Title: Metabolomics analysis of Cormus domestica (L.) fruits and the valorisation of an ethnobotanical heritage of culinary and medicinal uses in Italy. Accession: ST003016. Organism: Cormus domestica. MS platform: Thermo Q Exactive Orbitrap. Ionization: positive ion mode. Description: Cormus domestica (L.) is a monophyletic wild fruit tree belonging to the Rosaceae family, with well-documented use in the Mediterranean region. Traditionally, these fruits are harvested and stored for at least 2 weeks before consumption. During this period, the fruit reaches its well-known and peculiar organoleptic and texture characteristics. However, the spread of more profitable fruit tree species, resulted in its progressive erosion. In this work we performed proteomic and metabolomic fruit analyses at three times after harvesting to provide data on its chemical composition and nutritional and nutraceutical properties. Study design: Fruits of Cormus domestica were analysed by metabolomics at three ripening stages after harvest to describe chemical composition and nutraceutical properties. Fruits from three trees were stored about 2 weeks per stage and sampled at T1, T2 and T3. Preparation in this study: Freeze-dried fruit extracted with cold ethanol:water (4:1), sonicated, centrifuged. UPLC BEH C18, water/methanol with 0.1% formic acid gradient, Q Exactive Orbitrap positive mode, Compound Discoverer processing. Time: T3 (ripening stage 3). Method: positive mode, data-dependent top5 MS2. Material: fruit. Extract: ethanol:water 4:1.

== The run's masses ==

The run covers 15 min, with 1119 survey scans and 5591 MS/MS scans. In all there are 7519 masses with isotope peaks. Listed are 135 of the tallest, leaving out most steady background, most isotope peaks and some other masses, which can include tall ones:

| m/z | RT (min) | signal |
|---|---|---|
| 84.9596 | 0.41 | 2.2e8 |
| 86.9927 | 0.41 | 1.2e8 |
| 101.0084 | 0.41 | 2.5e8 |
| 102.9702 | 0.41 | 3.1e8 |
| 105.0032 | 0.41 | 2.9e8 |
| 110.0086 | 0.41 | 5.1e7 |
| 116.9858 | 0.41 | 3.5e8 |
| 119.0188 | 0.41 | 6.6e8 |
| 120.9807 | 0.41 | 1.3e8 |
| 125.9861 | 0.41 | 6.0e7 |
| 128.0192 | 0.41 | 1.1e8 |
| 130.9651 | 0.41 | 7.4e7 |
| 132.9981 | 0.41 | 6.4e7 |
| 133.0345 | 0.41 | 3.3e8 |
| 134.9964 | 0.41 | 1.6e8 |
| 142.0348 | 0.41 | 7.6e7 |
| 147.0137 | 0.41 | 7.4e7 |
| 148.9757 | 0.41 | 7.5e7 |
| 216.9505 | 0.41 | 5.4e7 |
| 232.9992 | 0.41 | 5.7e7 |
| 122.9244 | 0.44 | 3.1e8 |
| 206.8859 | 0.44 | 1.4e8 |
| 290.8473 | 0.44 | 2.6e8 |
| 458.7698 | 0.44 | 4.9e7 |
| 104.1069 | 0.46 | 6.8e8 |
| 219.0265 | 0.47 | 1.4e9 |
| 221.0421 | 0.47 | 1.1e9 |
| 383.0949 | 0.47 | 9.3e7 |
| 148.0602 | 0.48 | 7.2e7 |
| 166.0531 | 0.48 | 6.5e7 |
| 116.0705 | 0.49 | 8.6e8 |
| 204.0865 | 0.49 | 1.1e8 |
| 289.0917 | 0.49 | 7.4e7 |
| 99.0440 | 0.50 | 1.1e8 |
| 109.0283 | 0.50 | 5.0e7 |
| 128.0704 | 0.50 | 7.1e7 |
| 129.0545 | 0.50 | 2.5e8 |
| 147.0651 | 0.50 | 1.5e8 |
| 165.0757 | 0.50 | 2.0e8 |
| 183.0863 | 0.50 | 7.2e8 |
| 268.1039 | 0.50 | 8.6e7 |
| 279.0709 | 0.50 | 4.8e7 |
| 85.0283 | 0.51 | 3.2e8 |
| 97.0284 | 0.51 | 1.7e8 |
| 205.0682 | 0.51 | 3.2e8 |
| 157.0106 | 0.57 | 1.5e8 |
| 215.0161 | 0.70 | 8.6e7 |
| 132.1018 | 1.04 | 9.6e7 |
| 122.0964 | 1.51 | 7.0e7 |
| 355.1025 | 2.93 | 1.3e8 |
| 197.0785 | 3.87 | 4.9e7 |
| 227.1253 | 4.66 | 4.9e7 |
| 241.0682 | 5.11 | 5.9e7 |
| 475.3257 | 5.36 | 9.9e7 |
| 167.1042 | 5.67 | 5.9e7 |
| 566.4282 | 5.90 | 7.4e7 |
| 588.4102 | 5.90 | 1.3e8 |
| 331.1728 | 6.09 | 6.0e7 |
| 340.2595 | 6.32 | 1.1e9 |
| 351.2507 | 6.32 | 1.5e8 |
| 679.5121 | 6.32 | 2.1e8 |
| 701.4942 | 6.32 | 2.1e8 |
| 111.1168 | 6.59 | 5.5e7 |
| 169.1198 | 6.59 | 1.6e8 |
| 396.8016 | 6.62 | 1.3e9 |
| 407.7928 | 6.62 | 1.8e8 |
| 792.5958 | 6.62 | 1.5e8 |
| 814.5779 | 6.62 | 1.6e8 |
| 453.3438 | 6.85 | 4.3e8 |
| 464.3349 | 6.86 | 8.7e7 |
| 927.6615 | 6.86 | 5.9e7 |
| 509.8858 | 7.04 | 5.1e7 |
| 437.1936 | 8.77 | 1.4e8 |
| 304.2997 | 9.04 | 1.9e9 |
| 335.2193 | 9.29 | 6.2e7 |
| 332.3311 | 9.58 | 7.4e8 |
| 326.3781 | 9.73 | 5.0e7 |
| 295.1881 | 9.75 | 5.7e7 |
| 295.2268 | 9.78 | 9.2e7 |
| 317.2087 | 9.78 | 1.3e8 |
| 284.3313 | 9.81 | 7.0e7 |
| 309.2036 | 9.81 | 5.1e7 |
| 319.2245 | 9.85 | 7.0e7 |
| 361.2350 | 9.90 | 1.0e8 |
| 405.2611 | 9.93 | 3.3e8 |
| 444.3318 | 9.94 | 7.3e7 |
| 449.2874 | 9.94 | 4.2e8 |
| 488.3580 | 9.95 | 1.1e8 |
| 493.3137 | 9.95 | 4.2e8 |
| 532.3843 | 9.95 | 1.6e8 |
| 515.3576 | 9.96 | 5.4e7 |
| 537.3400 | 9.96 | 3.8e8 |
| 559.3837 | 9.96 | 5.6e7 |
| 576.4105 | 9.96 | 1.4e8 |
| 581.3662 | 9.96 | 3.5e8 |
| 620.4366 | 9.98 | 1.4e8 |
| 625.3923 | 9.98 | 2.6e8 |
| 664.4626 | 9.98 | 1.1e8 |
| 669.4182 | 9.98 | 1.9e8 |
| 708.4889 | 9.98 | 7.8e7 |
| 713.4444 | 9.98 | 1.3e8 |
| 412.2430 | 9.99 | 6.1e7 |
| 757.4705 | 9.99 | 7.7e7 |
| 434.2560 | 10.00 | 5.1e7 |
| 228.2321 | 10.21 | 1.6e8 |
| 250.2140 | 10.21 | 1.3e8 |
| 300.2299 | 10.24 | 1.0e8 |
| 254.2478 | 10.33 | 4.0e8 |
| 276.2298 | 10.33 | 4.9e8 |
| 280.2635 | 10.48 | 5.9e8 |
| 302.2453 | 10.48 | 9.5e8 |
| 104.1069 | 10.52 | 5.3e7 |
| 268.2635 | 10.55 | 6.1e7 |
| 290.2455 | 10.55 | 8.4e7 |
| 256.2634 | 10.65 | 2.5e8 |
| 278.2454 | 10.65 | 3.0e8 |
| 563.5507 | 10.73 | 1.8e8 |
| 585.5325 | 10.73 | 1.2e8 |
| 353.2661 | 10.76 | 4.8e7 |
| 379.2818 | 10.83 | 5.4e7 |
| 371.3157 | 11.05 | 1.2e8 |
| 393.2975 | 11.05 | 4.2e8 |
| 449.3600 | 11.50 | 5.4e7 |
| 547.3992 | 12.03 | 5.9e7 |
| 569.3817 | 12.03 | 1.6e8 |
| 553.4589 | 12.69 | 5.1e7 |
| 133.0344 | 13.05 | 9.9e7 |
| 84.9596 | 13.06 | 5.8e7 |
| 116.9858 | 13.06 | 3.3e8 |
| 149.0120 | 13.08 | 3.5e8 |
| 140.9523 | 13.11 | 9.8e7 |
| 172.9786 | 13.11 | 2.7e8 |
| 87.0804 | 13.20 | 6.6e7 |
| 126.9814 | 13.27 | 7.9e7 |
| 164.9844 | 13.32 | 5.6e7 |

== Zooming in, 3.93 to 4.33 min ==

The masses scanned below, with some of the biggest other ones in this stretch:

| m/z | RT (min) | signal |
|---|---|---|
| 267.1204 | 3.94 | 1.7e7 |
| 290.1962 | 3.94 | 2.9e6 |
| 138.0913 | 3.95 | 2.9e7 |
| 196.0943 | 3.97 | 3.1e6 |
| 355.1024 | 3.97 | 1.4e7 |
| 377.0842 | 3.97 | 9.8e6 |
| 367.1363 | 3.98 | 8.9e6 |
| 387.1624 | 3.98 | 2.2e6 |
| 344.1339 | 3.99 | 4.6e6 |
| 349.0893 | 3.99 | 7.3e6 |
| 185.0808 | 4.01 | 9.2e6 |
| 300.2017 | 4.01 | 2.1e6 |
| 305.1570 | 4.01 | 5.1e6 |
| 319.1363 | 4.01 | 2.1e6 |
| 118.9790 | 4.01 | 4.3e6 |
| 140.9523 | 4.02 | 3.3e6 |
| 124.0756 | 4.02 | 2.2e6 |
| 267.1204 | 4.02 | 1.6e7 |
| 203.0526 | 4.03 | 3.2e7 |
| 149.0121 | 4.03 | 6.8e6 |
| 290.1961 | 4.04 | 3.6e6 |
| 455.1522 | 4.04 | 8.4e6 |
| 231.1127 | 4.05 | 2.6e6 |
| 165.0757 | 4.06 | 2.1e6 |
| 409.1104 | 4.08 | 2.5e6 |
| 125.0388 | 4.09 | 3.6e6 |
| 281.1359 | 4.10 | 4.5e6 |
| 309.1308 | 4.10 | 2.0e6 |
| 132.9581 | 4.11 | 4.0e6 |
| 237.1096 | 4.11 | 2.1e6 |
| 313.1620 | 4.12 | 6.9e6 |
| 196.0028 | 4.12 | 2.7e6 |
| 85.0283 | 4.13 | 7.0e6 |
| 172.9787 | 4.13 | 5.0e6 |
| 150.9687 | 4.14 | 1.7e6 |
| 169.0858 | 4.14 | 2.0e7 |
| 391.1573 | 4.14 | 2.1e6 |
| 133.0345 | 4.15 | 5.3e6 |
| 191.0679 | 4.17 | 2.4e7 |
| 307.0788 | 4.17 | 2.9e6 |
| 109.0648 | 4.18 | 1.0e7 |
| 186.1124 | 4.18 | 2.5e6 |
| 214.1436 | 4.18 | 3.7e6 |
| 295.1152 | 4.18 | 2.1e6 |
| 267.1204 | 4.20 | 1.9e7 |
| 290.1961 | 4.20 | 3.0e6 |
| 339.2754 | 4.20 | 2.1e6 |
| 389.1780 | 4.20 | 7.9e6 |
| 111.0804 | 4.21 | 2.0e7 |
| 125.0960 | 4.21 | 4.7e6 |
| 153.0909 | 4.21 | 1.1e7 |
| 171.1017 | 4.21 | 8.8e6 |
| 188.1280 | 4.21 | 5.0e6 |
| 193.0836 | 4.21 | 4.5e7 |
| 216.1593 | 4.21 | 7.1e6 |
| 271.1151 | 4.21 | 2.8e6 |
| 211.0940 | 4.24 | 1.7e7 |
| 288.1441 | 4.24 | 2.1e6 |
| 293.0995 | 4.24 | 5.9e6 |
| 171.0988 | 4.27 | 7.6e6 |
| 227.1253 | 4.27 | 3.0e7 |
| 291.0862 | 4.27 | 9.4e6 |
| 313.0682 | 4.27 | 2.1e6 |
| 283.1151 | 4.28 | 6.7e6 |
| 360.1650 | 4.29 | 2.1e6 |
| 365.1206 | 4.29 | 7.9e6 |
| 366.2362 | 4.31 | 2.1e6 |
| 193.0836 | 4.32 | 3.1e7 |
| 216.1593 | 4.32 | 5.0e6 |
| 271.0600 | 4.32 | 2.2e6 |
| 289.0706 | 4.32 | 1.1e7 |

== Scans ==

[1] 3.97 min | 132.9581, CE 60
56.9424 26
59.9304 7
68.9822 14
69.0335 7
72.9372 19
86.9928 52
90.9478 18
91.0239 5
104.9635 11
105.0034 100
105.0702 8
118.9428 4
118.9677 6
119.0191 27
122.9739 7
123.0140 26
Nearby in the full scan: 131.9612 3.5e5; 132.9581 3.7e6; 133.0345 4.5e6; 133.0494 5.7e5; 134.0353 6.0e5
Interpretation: Unknown. The spectrum may be mixed.

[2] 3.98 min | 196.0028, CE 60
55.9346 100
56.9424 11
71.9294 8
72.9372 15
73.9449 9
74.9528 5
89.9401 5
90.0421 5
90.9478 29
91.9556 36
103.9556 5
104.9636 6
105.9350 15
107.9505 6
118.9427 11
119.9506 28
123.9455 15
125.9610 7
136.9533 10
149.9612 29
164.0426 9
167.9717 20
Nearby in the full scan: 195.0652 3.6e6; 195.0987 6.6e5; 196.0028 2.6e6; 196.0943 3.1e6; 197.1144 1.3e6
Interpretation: Likely inorganic or metal-containing ion. The spectrum may be mixed.

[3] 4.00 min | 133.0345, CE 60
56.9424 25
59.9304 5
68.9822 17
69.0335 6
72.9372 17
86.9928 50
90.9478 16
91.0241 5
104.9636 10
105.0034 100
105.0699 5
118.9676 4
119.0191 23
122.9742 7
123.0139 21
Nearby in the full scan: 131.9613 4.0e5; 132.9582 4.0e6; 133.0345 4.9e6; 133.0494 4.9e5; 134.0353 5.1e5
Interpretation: Likely magnesium adduct ion: MgC3H9O4+. The spectrum may be mixed.

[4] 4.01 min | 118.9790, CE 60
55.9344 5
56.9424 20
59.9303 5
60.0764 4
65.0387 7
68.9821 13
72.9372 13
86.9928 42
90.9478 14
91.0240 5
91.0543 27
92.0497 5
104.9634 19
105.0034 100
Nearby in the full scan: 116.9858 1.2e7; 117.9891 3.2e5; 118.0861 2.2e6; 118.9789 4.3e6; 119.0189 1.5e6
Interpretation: Neutral losses: C2H4 to 90.9478, C2H6O to 72.9372.

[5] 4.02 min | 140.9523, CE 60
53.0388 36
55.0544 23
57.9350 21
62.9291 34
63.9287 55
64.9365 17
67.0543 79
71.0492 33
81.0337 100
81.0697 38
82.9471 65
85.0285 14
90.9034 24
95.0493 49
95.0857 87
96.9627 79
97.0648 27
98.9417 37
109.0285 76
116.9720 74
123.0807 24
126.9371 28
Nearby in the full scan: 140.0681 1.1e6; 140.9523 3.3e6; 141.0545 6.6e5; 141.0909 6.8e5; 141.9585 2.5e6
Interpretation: Neutral losses: C2H2O to 98.9417, CO2 to 96.9627.

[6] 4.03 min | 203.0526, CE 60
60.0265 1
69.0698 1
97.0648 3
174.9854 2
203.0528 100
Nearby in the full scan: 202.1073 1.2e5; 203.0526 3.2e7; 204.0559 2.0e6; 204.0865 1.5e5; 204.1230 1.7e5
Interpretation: Composition C6H12NaO6+; not identified further. A better scan would help confirm this.

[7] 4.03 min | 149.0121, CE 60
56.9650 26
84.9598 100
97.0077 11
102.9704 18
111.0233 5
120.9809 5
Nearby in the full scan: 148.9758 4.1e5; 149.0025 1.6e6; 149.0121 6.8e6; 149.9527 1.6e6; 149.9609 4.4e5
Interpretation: Likely calcium adduct ion: CaC3H9O4+.

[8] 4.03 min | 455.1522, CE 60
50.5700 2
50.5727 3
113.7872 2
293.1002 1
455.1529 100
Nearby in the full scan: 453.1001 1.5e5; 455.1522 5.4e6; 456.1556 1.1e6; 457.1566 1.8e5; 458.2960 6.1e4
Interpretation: Ion formula probably C19H28NaO11+. A better scan would help confirm this.

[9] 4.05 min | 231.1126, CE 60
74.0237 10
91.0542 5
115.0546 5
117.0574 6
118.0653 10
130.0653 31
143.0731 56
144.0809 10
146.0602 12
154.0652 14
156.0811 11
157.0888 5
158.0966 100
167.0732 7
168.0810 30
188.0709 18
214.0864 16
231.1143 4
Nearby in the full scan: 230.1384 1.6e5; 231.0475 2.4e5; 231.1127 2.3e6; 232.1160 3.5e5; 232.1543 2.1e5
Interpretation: [M+H]+ of Tetrahydroharman-3-carboxylic acid (C13H14N2O2); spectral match. CC1NC(C(=O)O)Cc2c1[nH]c1ccccc21. Compound class: Alkaloids and derivatives > Harmala alkaloids.
Peak assignments: 231.1143 C13H15N2O2+ (precursor); 214.0864 C13H12NO2+; 188.0709 C11H10NO2+; 168.0810 C12H10N+; 158.0966 C11H12N+; 156.0811 C11H10N+; 154.0652 C11H8N+; 146.0602 C9H8NO+; 144.0809 C10H10N+; 143.0731 C10H9N+•; 130.0653 C9H8N+ indolylmethyl (quinolinium); 118.0653 C8H8N+; 115.0546 C9H7+; 74.0237 C2H4NO2+

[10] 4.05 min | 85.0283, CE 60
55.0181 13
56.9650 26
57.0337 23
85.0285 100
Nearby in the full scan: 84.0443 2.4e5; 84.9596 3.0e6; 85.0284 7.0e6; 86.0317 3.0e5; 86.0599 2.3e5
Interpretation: Composition C4H5O2+; not identified further.
Peak assignments: 85.0285 C4H5O2+ (precursor); 57.0337 C3H5O+; 55.0181 C3H3O+

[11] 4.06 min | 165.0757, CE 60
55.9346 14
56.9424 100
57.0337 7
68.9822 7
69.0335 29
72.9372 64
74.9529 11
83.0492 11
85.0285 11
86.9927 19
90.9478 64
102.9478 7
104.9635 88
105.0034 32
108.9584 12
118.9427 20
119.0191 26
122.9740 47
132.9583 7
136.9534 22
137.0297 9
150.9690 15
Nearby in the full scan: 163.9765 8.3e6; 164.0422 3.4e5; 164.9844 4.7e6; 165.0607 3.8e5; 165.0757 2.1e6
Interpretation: Likely formula C6H12O5 ([M+H]+, ion C6H13O5+). Much of the strong signal is not assigned to this ion. The spectrum may be mixed.

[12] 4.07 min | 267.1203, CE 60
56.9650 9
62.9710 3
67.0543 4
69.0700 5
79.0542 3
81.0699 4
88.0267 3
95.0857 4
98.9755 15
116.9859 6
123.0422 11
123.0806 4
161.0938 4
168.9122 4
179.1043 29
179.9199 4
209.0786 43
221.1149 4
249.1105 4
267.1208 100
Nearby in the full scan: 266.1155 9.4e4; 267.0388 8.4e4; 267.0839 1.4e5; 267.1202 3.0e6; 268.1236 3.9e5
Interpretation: Likely formula C12H20O5 ([M+Na]+, ion C12H20NaO5+).
Peak assignments: 267.1208 C12H20NaO5+ (precursor); 249.1105 C12H18NaO4+; 221.1149 C11H18NaO3+; 209.0786 C9H14NaO4+; 179.1043 C9H16NaO2+; 161.0938 C9H14NaO+; 123.0806 C8H11O+; 123.0422 C5H8NaO2+; 95.0857 C7H11+; 81.0699 C6H9+; 79.0542 C6H7+; 69.0700 C5H9+; 67.0543 C5H7+

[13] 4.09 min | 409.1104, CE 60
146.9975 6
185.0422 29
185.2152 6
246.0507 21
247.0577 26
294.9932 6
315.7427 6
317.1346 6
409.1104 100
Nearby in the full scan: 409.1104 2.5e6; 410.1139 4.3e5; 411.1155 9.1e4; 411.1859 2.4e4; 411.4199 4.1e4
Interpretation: Likely formula C17H22O10 ([M+Na]+, ion C17H22NaO10+).
Peak assignments: 409.1104 C17H22NaO10+ (precursor); 247.0577 C11H12NaO5+; 246.0507 C11H11NaO5+•; 185.0422 C6H10NaO5+
Ranked candidates for C17H22O10 [M+Na]+: Sinapic acid O-glucoside, COc1cc(C=CC(=O)O)cc(OC)c1OC1OC(CO)C(O)C(O)C1O, p=0.48; Sinapoylhexoside, COc1cc(C=CC(=O)OC2OC(CO)C(O)C(O)C2O)cc(OC)c1O, p=0.03; not listed, p=0.49

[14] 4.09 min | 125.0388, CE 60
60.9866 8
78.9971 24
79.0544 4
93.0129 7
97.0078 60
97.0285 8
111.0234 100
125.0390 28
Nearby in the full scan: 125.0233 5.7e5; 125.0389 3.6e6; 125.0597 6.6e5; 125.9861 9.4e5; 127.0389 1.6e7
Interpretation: Likely aluminium adduct ion: AlC2H10O4+.

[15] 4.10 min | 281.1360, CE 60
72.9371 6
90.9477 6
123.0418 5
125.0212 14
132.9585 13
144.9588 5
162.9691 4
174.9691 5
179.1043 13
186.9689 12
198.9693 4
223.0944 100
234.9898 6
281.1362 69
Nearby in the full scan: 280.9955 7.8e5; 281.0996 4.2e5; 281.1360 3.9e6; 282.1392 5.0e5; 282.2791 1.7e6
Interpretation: Likely formula C13H22O5 ([M+Na]+, ion C13H22NaO5+).
Peak assignments: 281.1362 C13H22NaO5+ (precursor); 223.0944 C10H16NaO4+; 179.1043 C9H16NaO2+; 125.0212 C4H6NaO3+; 123.0418 C5H8NaO2+

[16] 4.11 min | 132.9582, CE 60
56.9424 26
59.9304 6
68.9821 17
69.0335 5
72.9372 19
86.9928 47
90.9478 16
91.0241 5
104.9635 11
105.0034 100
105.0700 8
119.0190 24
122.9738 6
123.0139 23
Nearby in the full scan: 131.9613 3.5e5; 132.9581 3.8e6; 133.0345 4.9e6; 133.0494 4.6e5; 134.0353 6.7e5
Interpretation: Unknown. The spectrum may be mixed.

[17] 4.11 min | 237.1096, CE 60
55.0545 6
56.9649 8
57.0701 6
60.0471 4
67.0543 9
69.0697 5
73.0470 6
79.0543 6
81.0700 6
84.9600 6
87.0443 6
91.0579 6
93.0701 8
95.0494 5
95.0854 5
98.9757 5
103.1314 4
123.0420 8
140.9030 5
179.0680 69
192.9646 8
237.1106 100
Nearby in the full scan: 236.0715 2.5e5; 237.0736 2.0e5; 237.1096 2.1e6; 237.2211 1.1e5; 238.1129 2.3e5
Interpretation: Likely formula C11H18O4 ([M+Na]+, ion C11H18NaO4+).
Peak assignments: 237.1106 C11H18NaO4+ (precursor); 179.0680 C8H12NaO3+; 123.0420 C5H8NaO2+; 95.0854 C7H11+; 95.0494 C6H7O+; 93.0701 C7H9+; 87.0443 C4H7O2+; 81.0700 C6H9+; 79.0543 C6H7+; 69.0697 C5H9+; 67.0543 C5H7+; 57.0701 C4H9+; 55.0545 C4H7+

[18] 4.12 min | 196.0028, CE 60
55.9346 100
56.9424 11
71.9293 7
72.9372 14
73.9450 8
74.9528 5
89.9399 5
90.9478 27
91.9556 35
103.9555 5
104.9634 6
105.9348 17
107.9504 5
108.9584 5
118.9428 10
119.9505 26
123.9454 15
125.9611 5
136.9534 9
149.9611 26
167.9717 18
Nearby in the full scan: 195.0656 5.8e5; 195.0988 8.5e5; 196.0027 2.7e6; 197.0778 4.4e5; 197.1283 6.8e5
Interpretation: Likely inorganic or metal-containing ion.

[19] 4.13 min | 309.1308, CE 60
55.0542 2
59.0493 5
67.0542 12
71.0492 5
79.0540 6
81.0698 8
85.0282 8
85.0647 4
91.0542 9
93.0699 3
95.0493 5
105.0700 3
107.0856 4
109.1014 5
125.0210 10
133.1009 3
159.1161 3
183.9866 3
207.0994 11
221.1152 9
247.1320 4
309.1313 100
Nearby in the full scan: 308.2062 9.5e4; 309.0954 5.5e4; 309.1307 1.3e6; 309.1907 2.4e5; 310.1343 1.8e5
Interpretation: Likely formula C14H22O6 ([M+Na]+, ion C14H22NaO6+).
Peak assignments: 309.1313 C14H22NaO6+ (precursor); 221.1152 C11H18NaO3+; 207.0994 C10H16NaO3+; 159.1161 C12H15+; 133.1009 C10H13+; 125.0210 C4H6NaO3+; 109.1014 C8H13+; 107.0856 C8H11+; 105.0700 C8H9+; 95.0493 C6H7O+; 93.0699 C7H9+; 91.0542 C7H7+; 85.0647 C5H9O+; 85.0282 C4H5O2+; 81.0698 C6H9+; 79.0540 C6H7+; 71.0492 C4H7O+; 67.0542 C5H7+; 59.0493 C3H7O+; 55.0542 C4H7+

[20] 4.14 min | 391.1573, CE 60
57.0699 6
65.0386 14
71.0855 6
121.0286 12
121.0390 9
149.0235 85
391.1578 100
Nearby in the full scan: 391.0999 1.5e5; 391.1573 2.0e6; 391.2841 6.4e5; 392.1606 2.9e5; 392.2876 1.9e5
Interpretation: Ranked ion formulas (unconfirmed): C15H28NaO10+ 0.56; C21H27O5S+ 0.29. Top candidate: [M+Na]+ of C15H28O10. If C15H28NaO10+: assigned product ions: 149.0235 C8H5O3+, 121.0286 C7H5O2+, 71.0855 C5H11+, 65.0386 C5H5+, 57.0699 C4H9+.

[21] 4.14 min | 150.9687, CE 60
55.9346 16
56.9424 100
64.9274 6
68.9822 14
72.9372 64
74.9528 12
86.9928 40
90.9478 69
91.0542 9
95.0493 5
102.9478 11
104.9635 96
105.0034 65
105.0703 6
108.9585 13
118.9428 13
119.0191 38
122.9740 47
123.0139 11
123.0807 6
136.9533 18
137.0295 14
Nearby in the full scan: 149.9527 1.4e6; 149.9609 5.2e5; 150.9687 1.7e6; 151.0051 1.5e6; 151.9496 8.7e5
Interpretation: Neutral losses: CO to 122.9740, CH2O2 to 104.9635, C2H4O2 to 90.9478. The spectrum may be mixed.

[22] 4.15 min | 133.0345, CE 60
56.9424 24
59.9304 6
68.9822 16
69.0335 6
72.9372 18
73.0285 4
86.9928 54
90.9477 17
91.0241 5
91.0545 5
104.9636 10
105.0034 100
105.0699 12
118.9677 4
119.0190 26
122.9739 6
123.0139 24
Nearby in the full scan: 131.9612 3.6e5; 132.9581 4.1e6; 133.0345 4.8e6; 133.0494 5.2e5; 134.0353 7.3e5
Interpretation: Likely magnesium adduct ion: MgC3H9O4+. The spectrum may be mixed.

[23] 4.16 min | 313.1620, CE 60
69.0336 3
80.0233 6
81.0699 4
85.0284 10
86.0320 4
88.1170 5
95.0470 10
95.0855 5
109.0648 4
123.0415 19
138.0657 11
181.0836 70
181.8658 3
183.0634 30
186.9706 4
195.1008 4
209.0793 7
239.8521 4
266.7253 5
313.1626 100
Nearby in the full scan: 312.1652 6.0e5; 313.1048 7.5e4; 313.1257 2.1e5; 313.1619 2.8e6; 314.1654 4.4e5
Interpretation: Likely formula C14H26O6 ([M+Na]+, ion C14H26NaO6+).
Peak assignments: 313.1626 C14H26NaO6+ (precursor); 209.0793 C9H14NaO4+; 183.0634 C7H12NaO4+; 181.0836 C8H14NaO3+; 123.0415 C5H8NaO2+; 109.0648 C7H9O+; 95.0855 C7H11+; 95.0470 C4H8NaO+; 85.0284 C4H5O2+; 81.0699 C6H9+; 69.0336 C4H5O+

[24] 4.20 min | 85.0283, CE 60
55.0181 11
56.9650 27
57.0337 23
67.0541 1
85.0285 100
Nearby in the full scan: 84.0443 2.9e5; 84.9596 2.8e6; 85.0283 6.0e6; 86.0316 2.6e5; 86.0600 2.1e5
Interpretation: Composition C4H5O2+; not identified further.
Peak assignments: 85.0285 C4H5O2+ (precursor); 57.0337 C3H5O+; 55.0181 C3H3O+

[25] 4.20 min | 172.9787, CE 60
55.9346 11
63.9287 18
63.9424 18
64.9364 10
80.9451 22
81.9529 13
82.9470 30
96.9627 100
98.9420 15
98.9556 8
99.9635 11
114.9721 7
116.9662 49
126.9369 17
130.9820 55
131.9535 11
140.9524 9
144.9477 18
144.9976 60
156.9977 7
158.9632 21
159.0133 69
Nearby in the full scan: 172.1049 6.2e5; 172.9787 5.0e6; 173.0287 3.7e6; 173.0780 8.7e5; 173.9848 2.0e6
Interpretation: Likely inorganic or metal-containing ion. The spectrum may be mixed.

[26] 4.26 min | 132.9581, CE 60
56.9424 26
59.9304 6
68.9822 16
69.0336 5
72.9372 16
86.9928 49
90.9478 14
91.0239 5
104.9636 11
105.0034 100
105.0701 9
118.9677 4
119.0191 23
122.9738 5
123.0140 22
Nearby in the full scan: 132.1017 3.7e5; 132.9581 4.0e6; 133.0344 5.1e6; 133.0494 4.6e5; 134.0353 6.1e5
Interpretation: Unknown. The spectrum may be mixed.

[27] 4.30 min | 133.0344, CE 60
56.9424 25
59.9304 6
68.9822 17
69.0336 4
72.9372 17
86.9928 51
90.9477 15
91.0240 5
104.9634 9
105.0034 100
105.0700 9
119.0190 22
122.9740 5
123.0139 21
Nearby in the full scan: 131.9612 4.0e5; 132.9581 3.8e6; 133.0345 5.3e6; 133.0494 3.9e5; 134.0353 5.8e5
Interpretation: Likely magnesium adduct ion: MgC3H9O4+.

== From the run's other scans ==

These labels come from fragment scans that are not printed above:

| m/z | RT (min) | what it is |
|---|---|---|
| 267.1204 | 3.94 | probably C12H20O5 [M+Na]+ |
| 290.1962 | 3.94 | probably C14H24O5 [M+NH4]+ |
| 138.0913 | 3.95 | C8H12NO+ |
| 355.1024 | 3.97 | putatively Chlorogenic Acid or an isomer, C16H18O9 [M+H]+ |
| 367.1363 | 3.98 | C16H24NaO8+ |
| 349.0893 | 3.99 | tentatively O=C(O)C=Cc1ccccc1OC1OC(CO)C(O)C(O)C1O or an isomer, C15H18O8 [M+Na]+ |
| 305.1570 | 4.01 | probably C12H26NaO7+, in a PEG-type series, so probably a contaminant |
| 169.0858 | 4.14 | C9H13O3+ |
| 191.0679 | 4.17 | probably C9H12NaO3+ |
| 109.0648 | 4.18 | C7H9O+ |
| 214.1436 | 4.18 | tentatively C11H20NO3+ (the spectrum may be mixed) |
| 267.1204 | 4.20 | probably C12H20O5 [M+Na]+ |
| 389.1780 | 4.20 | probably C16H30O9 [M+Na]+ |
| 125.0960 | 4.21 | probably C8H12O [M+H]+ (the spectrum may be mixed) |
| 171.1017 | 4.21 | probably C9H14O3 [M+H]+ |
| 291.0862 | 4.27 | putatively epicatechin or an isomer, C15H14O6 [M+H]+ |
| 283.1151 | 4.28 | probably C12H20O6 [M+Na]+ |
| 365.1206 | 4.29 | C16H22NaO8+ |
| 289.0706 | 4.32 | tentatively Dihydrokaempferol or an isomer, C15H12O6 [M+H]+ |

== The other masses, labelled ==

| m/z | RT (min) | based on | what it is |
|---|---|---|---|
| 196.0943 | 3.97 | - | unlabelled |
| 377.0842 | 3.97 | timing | probably [M+Na]+ of the molecule that gives 355.1024 (putatively Chlorogenic Acid or an isomer) |
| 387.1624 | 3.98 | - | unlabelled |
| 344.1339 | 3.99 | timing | probably [M+NH4]+ of the molecule that gives 349.0893 (tentatively O=C(O)C=Cc1ccccc1OC1OC(CO)C(O)C(O)C1O or an isomer) |
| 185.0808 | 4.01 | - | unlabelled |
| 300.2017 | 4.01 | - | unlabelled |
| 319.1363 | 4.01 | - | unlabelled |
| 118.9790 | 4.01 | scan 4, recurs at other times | unlabelled (perhaps background, or a peak's tail) |
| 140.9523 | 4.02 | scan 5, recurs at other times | unlabelled (perhaps background, or a peak's tail) |
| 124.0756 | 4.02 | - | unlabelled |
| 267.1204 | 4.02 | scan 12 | probably C12H20O5 [M+Na]+ |
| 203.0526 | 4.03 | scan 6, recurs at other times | probably C6H12NaO6+ (perhaps background, or a peak's tail) |
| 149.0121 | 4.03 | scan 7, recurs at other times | probably a calcium adduct ion (perhaps background, or a peak's tail) |
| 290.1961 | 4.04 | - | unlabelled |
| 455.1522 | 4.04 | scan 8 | tentatively C19H28NaO11+ |
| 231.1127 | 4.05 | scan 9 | putatively Tetrahydroharman-3-carboxylic acid, C13H14N2O2 [M+H]+ |
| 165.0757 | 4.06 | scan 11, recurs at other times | probably C6H12O5 [M+H]+ (the spectrum may be mixed) (perhaps background, or a peak's tail) |
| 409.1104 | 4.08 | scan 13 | probably C17H22O10 [M+Na]+ |
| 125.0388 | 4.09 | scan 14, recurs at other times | probably an aluminium adduct ion (perhaps background, or a peak's tail) |
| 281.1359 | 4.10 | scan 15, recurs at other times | probably C13H22O5 [M+Na]+ (perhaps background, or a peak's tail) |
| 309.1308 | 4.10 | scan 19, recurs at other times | probably C14H22O6 [M+Na]+ (perhaps background, or a peak's tail) |
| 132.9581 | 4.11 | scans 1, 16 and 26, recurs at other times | unlabelled (perhaps background, or a peak's tail) |
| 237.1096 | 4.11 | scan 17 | probably C11H18O4 [M+Na]+ |
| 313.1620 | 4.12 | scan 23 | probably C14H26O6 [M+Na]+ |
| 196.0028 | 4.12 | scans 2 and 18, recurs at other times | probably an inorganic or metal-containing ion (perhaps background, or a peak's tail) |
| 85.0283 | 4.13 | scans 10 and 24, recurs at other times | C4H5O2+ (perhaps background, or a peak's tail) |
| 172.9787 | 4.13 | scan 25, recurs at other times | probably an inorganic or metal-containing ion (perhaps background, or a peak's tail) |
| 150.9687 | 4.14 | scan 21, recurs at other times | unlabelled (perhaps background, or a peak's tail) |
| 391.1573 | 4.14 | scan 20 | unlabelled |
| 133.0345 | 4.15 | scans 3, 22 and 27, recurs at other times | probably a magnesium adduct ion (perhaps background, or a peak's tail) |
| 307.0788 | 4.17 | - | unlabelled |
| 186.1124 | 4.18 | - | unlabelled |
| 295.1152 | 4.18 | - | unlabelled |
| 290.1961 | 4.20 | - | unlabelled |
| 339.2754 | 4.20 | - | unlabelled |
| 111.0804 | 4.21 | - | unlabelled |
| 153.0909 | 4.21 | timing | probably [M+H-H2O]+ of the molecule that gives 171.1017 (C9H14O3) |
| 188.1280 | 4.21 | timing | probably [M+NH4]+ of the molecule that gives 171.1017 (C9H14O3) |
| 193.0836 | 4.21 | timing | probably [M+Na]+ of the molecule that gives 171.1017 (C9H14O3) |
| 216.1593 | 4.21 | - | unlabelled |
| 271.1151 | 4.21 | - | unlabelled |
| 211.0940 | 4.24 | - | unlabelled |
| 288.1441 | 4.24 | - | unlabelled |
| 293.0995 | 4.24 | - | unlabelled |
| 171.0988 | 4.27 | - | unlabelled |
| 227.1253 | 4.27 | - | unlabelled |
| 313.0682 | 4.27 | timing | probably [M+Na]+ of the molecule that gives 291.0862 (putatively epicatechin or an isomer) |
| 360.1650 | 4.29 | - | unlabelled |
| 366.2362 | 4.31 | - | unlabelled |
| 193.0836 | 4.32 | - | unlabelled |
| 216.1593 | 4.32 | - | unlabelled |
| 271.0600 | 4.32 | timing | probably [M+H-H2O]+ of the molecule that gives 289.0706 (tentatively Dihydrokaempferol or an isomer) |

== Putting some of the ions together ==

- At 3.97 min, 2 masses probably come from one molecule, putatively Chlorogenic Acid or an isomer (C16H18O9): 355.1024 [M+H]+ and 377.0842 [M+Na]+.
- At 3.99 min, 2 masses probably come from one molecule, tentatively O=C(O)C=Cc1ccccc1OC1OC(CO)C(O)C(O)C1O or an isomer (C15H18O8): 349.0893 [M+Na]+ and 344.1339 [M+NH4]+.
- At 4.21 min, 4 masses probably come from one molecule, C9H14O3: 171.1017 [M+H]+, 193.0836 [M+Na]+, 188.1280 [M+NH4]+ and 153.0909 [M+H-H2O]+.
- At 4.27 min, 2 masses probably come from one molecule, putatively epicatechin or an isomer (C15H14O6): 291.0862 [M+H]+ and 313.0682 [M+Na]+.
- At 4.32 min, 2 masses probably come from one molecule, tentatively Dihydrokaempferol or an isomer (C15H12O6): 289.0706 [M+H]+ and 271.0600 [M+H-H2O]+.